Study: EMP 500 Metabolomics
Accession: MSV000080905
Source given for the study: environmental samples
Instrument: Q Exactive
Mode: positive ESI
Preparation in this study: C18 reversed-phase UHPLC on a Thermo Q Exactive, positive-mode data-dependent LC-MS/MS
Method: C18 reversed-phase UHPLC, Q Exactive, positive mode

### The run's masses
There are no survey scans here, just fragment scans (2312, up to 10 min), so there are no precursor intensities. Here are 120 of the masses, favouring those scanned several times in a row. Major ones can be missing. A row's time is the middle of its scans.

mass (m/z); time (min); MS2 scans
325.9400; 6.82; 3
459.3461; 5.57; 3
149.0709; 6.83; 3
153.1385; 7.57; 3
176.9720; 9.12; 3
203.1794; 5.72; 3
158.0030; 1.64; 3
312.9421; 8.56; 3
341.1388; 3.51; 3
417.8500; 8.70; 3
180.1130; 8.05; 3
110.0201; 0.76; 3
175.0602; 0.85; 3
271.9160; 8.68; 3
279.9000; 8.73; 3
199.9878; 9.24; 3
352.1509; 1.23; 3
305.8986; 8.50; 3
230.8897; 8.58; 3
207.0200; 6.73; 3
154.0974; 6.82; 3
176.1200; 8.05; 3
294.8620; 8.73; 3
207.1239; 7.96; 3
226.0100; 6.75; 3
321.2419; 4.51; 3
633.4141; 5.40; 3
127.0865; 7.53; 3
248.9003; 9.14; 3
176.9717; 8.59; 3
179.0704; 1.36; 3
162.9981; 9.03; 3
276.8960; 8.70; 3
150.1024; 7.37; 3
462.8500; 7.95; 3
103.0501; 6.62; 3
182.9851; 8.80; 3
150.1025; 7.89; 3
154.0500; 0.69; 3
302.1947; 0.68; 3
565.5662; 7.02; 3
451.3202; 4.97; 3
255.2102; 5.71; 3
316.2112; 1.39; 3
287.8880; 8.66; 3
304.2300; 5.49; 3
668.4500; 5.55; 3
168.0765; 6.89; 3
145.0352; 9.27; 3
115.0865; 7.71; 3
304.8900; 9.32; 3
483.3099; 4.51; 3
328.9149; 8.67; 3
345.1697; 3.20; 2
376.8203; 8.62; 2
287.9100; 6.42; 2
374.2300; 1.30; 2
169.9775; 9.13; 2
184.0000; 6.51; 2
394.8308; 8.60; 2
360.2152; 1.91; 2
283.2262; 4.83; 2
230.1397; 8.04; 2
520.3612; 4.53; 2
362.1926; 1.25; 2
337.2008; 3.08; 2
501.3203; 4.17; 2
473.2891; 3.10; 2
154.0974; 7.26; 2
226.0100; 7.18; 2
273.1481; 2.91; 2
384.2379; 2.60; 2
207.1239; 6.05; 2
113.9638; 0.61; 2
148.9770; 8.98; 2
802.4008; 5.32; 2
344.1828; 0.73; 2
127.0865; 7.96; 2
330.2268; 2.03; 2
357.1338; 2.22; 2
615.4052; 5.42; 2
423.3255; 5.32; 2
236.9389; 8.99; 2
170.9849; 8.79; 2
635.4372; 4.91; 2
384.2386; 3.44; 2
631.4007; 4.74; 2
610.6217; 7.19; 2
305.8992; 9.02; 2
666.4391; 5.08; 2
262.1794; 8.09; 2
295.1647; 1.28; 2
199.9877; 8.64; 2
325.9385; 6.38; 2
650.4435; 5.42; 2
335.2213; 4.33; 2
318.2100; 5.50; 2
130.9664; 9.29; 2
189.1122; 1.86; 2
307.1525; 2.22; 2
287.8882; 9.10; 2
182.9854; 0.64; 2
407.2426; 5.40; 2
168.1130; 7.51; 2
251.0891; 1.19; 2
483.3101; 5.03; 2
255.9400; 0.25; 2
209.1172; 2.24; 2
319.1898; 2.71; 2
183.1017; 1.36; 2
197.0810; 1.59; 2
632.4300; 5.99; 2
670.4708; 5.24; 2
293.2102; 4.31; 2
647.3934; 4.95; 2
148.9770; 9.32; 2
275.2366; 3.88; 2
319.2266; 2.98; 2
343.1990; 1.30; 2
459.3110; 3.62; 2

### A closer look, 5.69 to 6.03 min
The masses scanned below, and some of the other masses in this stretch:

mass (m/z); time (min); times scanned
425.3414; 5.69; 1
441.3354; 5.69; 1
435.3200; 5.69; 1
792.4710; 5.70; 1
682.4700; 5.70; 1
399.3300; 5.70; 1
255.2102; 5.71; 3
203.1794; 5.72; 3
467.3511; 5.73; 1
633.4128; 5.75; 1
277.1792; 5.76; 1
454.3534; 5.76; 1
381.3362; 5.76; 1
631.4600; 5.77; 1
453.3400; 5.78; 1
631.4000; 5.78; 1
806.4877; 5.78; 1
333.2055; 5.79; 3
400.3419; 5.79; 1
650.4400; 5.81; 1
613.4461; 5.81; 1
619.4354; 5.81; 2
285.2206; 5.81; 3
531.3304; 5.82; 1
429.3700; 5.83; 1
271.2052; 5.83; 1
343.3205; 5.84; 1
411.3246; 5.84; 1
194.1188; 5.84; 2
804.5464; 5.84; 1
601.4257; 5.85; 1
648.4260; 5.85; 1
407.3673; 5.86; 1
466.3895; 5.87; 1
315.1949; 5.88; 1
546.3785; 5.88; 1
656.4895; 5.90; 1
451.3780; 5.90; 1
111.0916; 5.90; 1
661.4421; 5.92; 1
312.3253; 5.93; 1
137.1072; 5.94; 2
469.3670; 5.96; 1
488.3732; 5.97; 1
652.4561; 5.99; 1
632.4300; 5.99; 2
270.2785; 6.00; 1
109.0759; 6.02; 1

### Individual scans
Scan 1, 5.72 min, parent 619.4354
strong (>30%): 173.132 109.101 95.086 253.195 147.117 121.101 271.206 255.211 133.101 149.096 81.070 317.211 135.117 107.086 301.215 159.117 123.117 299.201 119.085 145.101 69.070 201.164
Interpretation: Ion formula C40H59O5+; adduct and structure open. Class: Prenol lipids.
Peaks:
69.070 C5H9+
81.070 C6H9+
95.086 C7H11+
107.086 C8H11+
109.101 C8H13+
119.085 C9H11+
123.117 C9H15+
135.117 C10H15+
149.096 C10H13O+
173.132 C13H17+
201.164 C15H21+
253.195 C19H25+
255.211 C19H27+
271.206 C19H27O+
299.201 C20H27O2+
301.215 C20H29O2+
317.211 C20H29O3+

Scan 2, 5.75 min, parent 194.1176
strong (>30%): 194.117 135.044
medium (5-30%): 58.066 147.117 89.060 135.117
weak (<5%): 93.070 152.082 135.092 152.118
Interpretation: Ion formula C11H16NO2+; adduct and structure open.
Peaks:
58.066 C3H8N+
93.070 C7H9+
135.044 C8H7O2+ loss of C3H9N
135.117 C10H15+ loss of CHNO2
194.117 C11H16NO2+ precursor
Possible structures (probability):
(3-carboxyphenyl)methyl-trimethylazanium, C[N+](C)(C)Cc1cccc(C(=O)O)c1 as [M]+ 22%
(4-carboxyphenyl)methyl-trimethylazanium, C[N+](C)(C)Cc1ccc(C(=O)O)cc1 as [M]+ 17%
1,3-Benzodioxolylbutanamine, CCC(N)Cc1ccc2c(c1)OCO2 as [M+H]+ 11%
C[N+](C)(C)CC(=O)c1ccc(O)cc1 as [M]+ (in silico) 3%
none of these 47%

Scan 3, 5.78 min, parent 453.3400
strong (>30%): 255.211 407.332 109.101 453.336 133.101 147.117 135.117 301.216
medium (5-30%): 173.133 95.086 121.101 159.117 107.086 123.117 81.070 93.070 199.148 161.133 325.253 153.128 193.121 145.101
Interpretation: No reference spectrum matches. No confident formula. Small ions: 173.133 C13H17+, 161.133 C12H17+, 153.128 C10H17O+, 135.117 C10H15+, 123.117 C9H15+, 109.101 C8H13+, 107.086 C8H11+, 95.086 C7H11+, 93.070 C7H9+, 81.070 C6H9+.

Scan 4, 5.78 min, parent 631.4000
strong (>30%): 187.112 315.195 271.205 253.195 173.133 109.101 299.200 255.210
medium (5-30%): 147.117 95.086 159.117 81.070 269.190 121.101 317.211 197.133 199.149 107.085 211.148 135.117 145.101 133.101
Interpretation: Best ion formula, uncertain: C40H55O6+. Another ion of the same compound would help confirm this.
Peaks:
81.070 C6H9+
95.086 C7H11+
107.085 C8H11+
109.101 C8H13+
135.117 C10H15+
173.133 C13H17+
187.112 C13H15O+
197.133 C15H17+
199.149 C15H19+
211.148 C16H19+
253.195 C19H25+
255.210 C19H27+
269.190 C19H25O+
271.205 C19H27O+
299.200 C20H27O2+
315.195 C20H27O3+
317.211 C20H29O3+

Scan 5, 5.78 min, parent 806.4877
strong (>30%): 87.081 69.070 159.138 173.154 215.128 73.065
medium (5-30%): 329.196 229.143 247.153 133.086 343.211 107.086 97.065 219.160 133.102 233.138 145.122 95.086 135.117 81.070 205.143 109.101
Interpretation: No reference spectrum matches. No confident formula. Small ions: 159.138 C9H19O2+, 135.117 C10H15+, 109.101 C8H13+, 107.086 C8H11+, 97.065 C6H9O+, 95.086 C7H11+, 87.081 C5H11O+, 81.070 C6H9+, 73.065 C4H9O+, 69.070 C5H9+.

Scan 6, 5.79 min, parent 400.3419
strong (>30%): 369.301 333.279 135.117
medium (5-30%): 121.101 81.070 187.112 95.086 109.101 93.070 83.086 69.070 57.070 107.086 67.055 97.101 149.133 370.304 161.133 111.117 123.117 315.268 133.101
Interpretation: Ion formula C23H46NO4+; adduct and structure open.
Peaks:
57.070 C4H9+
67.055 C5H7+
69.070 C5H9+
81.070 C6H9+
83.086 C6H11+
93.070 C7H9+
95.086 C7H11+
97.101 C7H13+
107.086 C8H11+
109.101 C8H13+
111.117 C8H15+
123.117 C9H15+
135.117 C10H15+
149.133 C11H17+
161.133 C12H17+
187.112 C13H15O+
315.268 C22H35O+
333.279 C22H37O2+
369.301 C22H41O4+ loss of CH5N

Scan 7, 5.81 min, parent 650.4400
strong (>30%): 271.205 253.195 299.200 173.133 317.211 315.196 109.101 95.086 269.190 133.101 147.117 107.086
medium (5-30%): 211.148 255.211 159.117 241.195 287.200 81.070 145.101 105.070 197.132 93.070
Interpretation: Ion formula C40H60NO6+; adduct and structure open.
Peaks:
81.070 C6H9+
93.070 C7H9+
95.086 C7H11+
105.070 C8H9+
107.086 C8H11+
109.101 C8H13+
173.133 C13H17+
197.132 C15H17+
211.148 C16H19+
241.195 C18H25+
253.195 C19H25+
255.211 C19H27+
269.190 C19H25O+
271.205 C19H27O+
287.200 C19H27O2+
299.200 C20H27O2+
315.196 C20H27O3+
317.211 C20H29O3+

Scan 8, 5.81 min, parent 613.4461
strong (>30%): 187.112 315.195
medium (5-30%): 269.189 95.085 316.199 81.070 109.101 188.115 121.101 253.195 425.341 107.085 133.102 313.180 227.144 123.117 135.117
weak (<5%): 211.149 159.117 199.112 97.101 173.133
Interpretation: C38H61O6+; most likely C38H60O6 as [M+H]+. No structure assigned.
Peaks:
81.070 C6H9+
95.085 C7H11+
97.101 C7H13+
107.085 C8H11+
109.101 C8H13+
123.117 C9H15+
135.117 C10H15+
173.133 C13H17+
187.112 C13H15O+
199.112 C14H15O+
211.149 C16H19+
227.144 C16H19O+
253.195 C19H25+
269.189 C19H25O+
313.180 C20H25O3+
315.195 C20H27O3+
425.341 C29H45O2+

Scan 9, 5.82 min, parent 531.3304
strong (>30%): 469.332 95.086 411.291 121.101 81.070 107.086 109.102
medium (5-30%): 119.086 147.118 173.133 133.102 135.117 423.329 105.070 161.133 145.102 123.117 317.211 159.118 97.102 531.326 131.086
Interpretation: Best ion formula, uncertain: C31H47O7+.
Peaks:
81.070 C6H9+
95.086 C7H11+
97.102 C7H13+
105.070 C8H9+
107.086 C8H11+
109.102 C8H13+
119.086 C9H11+
123.117 C9H15+
135.117 C10H15+
161.133 C12H17+
173.133 C13H17+
317.211 C20H29O3+
411.291 C27H39O3+
469.332 C30H45O4+ loss of CH2O3
531.326 C31H47O7+ precursor

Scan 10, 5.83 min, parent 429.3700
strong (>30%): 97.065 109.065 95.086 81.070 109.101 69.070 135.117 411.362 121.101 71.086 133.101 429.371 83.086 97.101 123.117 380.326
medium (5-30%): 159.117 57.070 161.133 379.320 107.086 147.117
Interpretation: C29H49O2+; most likely C29H48O2 as [M+H]+. No structure assigned. Class: Steroids and steroid derivatives.
Peaks:
57.070 C4H9+
69.070 C5H9+
71.086 C5H11+
81.070 C6H9+
83.086 C6H11+
95.086 C7H11+
97.065 C6H9O+
97.101 C7H13+
107.086 C8H11+
109.065 C7H9O+
109.101 C8H13+
123.117 C9H15+
135.117 C10H15+
161.133 C12H17+
411.362 C29H47O+ loss of H2O
429.371 C29H49O2+ precursor

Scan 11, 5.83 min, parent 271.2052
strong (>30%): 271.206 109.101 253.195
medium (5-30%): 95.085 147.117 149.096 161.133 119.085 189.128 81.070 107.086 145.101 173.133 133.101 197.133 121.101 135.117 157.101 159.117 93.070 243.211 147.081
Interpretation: Ion formula C19H27O+; adduct and structure open.
Peaks:
81.070 C6H9+
93.070 C7H9+
95.085 C7H11+
107.086 C8H11+
109.101 C8H13+
119.085 C9H11+
135.117 C10H15+
147.081 C10H11O+
149.096 C10H13O+
157.101 C12H13+
161.133 C12H17+
173.133 C13H17+ loss of C6H10O
189.128 C13H17O+ loss of C6H10
197.133 C15H17+ loss of C4H10O
243.211 C18H27+ loss of CO
253.195 C19H25+ loss of H2O
271.206 C19H27O+ precursor

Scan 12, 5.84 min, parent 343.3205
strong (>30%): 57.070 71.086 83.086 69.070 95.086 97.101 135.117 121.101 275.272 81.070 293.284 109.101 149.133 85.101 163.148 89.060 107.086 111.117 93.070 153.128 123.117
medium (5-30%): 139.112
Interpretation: C21H43O3+; most likely C21H42O3 as [M+H]+. No structure assigned. Class: Fatty Acyls.
Peaks:
57.070 C4H9+
69.070 C5H9+
71.086 C5H11+
81.070 C6H9+
83.086 C6H11+
85.101 C6H13+
93.070 C7H9+
95.086 C7H11+
97.101 C7H13+
107.086 C8H11+
109.101 C8H13+
111.117 C8H15+
123.117 C9H15+
135.117 C10H15+
139.112 C9H15O+
149.133 C11H17+
153.128 C10H17O+
163.148 C12H19+
275.272 C20H35+
293.284 C20H37O+
Possible structures for C21H42O3 [M+H]+ (probability):
methyl 14-hydroxyicosanoate, CCCCCCC(O)CCCCCCCCCCCCC(=O)OC 10%
methyl 11-hydroxyicosanoate, CCCCCCCCCC(O)CCCCCCCCCC(=O)OC 7%
methyl 15-hydroxyicosanoate, CCCCCC(O)CCCCCCCCCCCCCC(=O)OC 5%
methyl 12-hydroxyicosanoate, CCCCCCCCC(O)CCCCCCCCCCC(=O)OC 4%
Methyl 20-hydroxyeicosanoate, COC(=O)CCCCCCCCCCCCCCCCCCCO 4%
none of these 70%

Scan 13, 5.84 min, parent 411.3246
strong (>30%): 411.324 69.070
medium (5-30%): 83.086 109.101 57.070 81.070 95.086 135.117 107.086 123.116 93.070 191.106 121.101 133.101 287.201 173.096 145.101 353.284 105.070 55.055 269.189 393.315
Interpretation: C28H43O2+; most likely C28H42O2 as [M+H]+. No structure assigned. Class: Steroids and steroid derivatives.
Peaks:
55.055 C4H7+
57.070 C4H9+
69.070 C5H9+
81.070 C6H9+
83.086 C6H11+
93.070 C7H9+
95.086 C7H11+
105.070 C8H9+
107.086 C8H11+
109.101 C8H13+
123.116 C9H15+
135.117 C10H15+
173.096 C12H13O+
191.106 C12H15O2+
269.189 C19H25O+
287.201 C19H27O2+
353.284 C25H37O+ loss of C3H6O
393.315 C28H41O+ loss of H2O
411.324 C28H43O2+ precursor
Possible structures for C28H42O2 [M+H]+ (probability):
cyathisterone, CC(C)C(C)C=CC(C)C1CCC2C3=CC(=O)C4CC(=O)CCC4(C)C3CCC21C 8%
CC(C)C(C)C=CC(C)C1CCC2C3=CC=C4CC(O)CCC4(C)C3C(=O)CC21C 4%
none of these 88%

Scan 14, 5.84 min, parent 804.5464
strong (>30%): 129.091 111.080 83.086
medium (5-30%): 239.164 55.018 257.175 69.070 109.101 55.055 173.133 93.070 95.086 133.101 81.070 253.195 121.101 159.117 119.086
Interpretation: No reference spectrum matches. No confident formula. Small ions: 173.133 C13H17+, 119.086 C9H11+, 111.080 C7H11O+, 109.101 C8H13+, 95.086 C7H11+, 93.070 C7H9+, 83.086 C6H11+, 81.070 C6H9+, 69.070 C5H9+, 55.055 C4H7+, 55.018 C3H3O+.

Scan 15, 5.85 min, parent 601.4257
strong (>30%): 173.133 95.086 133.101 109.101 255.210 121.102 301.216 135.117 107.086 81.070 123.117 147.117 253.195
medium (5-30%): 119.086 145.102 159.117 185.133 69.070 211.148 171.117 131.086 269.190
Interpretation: Ion formula C40H57O4+; adduct and structure open.
Peaks:
69.070 C5H9+
81.070 C6H9+
95.086 C7H11+
107.086 C8H11+
109.101 C8H13+
119.086 C9H11+
123.117 C9H15+
135.117 C10H15+
171.117 C13H15+
173.133 C13H17+
185.133 C14H17+
211.148 C16H19+
253.195 C19H25+
255.210 C19H27+
269.190 C19H25O+
301.216 C20H29O2+
Possible structures for C20H28O2 [2M+H]+ (probability):
dehydroabietic acid, CC(C)c1ccc2c(c1)CCC1C(C)(C(=O)O)CCCC21C 26%
CC(C)c1ccc2c(c1)CCC1C(C)(OC=O)CCCC21C 4%
none of these 70%

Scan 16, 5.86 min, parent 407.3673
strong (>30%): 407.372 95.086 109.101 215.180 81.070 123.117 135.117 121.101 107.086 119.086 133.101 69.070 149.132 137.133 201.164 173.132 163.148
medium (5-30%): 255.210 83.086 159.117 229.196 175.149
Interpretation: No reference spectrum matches. Ranked ion formulas (unconfirmed): C30H47+, score 0.89. If C30H47+: fragment formulas: 255.210 C19H27+, 229.196 C17H25+, 215.180 C16H23+, 201.164 C15H21+, 175.149 C13H19+, 173.132 C13H17+, 163.148 C12H19+, 149.132 C11H17+, 137.133 C10H17+, 135.117 C10H15+, 123.117 C9H15+, 119.086 C9H11+, 109.101 C8H13+, 107.086 C8H11+, 95.086 C7H11+, 83.086 C6H11+, 81.070 C6H9+, 69.070 C5H9+.

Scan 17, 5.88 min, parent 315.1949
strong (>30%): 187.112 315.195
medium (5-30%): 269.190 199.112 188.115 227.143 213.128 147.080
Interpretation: [M+H]+ of 1,4a-dimethyl-9-oxo-7-propan-2-yl-3,4,10,10a-tetrahydro-2H-phenanthrene-1-carboxylic acid (C20H26O3); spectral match. CC(C)c1ccc2c(c1)C(=O)CC1C(C)(C(=O)O)CCCC21C. Belongs to Lipids and lipid-like molecules > Prenol lipids.
Peaks:
147.080 C10H11O+
187.112 C13H15O+
199.112 C14H15O+
213.128 C15H17O+
227.143 C16H19O+ loss of C4H8O2
269.190 C19H25O+ loss of CH2O2
315.195 C20H27O3+ precursor

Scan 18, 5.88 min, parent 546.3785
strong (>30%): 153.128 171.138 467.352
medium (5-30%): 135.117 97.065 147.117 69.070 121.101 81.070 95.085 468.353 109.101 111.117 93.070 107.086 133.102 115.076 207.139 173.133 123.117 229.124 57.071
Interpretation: Ion formula C32H52NO6+; adduct and structure open.
Peaks:
57.071 C4H9+
69.070 C5H9+
81.070 C6H9+
93.070 C7H9+
95.085 C7H11+
97.065 C6H9O+
107.086 C8H11+
109.101 C8H13+
111.117 C8H15+
115.076 C6H11O2+
123.117 C9H15+
135.117 C10H15+
153.128 C10H17O+
171.138 C10H19O2+
173.133 C13H17+
207.139 C13H19O2+
229.124 C15H17O2+
467.352 C31H47O3+ loss of CH5NO3

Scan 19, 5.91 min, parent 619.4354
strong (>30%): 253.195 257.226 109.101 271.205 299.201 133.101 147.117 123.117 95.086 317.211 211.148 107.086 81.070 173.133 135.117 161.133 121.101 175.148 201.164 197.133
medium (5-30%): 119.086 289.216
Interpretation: Best ion formula, uncertain: C40H59O5+.
Peaks:
81.070 C6H9+
95.086 C7H11+
107.086 C8H11+
109.101 C8H13+
119.086 C9H11+
123.117 C9H15+
135.117 C10H15+
161.133 C12H17+
173.133 C13H17+
175.148 C13H19+
197.133 C15H17+
201.164 C15H21+
211.148 C16H19+
253.195 C19H25+
257.226 C19H29+
271.205 C19H27O+
289.216 C19H29O2+
299.201 C20H27O2+
317.211 C20H29O3+

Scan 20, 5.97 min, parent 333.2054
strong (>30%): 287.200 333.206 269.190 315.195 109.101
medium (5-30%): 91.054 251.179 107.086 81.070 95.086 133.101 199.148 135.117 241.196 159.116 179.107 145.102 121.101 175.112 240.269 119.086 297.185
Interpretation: C20H29O4+; most likely C20H28O4 as [M+H]+. No structure assigned.
Peaks:
81.070 C6H9+
91.054 C7H7+
95.086 C7H11+
107.086 C8H11+
109.101 C8H13+
119.086 C9H11+
135.117 C10H15+
175.112 C12H15O+
179.107 C11H15O2+
199.148 C15H19+
241.196 C18H25+ loss of C2H4O4
251.179 C19H23+
269.190 C19H25O+ loss of CH2O2 + H2O
287.200 C19H27O2+ loss of CH2O2
297.185 C20H25O2+ loss of 2 H2O
315.195 C20H27O3+ loss of H2O
333.206 C20H29O4+ precursor

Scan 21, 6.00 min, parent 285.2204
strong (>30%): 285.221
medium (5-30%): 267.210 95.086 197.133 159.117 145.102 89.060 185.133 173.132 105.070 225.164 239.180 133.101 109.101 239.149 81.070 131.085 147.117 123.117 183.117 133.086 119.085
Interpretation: Ion formula C20H29O+; adduct and structure open.
Peaks:
81.070 C6H9+
95.086 C7H11+
105.070 C8H9+
109.101 C8H13+
119.085 C9H11+
123.117 C9H15+
173.132 C13H17+
183.117 C14H15+
185.133 C14H17+
197.133 C15H17+ loss of C5H12O
225.164 C17H21+ loss of C3H8O
239.180 C18H23+ loss of C2H6O
267.210 C20H27+ loss of H2O
285.221 C20H29O+ precursor

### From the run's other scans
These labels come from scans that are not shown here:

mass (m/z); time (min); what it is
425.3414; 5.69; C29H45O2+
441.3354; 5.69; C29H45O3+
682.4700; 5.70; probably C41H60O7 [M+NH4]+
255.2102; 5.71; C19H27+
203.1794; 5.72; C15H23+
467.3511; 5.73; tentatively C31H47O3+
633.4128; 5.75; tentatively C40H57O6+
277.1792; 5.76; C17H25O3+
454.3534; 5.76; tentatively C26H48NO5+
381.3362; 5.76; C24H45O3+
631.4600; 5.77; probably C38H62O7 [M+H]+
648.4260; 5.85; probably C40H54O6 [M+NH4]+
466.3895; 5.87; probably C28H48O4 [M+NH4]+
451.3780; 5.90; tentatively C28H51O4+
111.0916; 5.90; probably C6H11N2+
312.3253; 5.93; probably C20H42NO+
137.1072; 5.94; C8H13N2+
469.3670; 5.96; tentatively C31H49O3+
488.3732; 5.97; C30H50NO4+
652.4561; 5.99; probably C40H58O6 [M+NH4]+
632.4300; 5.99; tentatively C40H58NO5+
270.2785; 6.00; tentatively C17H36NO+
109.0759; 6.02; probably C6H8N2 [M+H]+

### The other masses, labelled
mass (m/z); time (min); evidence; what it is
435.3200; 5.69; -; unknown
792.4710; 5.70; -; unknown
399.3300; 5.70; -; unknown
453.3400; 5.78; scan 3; unknown
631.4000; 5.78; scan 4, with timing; probably [M+H]+ of the molecule that gives 648.4260 (C40H54O6)
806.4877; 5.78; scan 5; unknown
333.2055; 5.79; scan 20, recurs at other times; probably C20H28O4 [M+H]+ (perhaps background, or a peak's tail)
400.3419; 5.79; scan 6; C23H46NO4+
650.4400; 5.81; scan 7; C40H60NO6+
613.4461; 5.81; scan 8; probably C38H60O6 [M+H]+
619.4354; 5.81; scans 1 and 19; C40H59O5+
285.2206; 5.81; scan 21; C20H29O+
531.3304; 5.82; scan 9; tentatively C31H47O7+
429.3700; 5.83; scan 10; probably C29H48O2 [M+H]+
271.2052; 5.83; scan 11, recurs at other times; C19H27O+ (perhaps background, or a peak's tail)
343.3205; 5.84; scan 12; probably C21H42O3 [M+H]+
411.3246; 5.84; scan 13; probably C28H42O2 [M+H]+
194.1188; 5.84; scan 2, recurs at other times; C11H16NO2+ (perhaps background, or a peak's tail)
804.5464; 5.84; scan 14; unknown
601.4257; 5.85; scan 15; C40H57O4+
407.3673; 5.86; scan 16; unknown
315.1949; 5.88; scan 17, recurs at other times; putatively 1,4a-dimethyl-9-oxo-7-propan-2-yl-3,4,10,10a-tetrahydro-2H-phenanthrene-1-carboxylic acid, C20H26O3 [M+H]+ (perhaps background, or a peak's tail)
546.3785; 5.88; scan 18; C32H52NO6+
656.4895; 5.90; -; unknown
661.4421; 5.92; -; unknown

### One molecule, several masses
- At 5.85 min, 2 masses probably come from one molecule, C40H54O6: 648.4260 [M+NH4]+ and 631.4000 [M+H]+.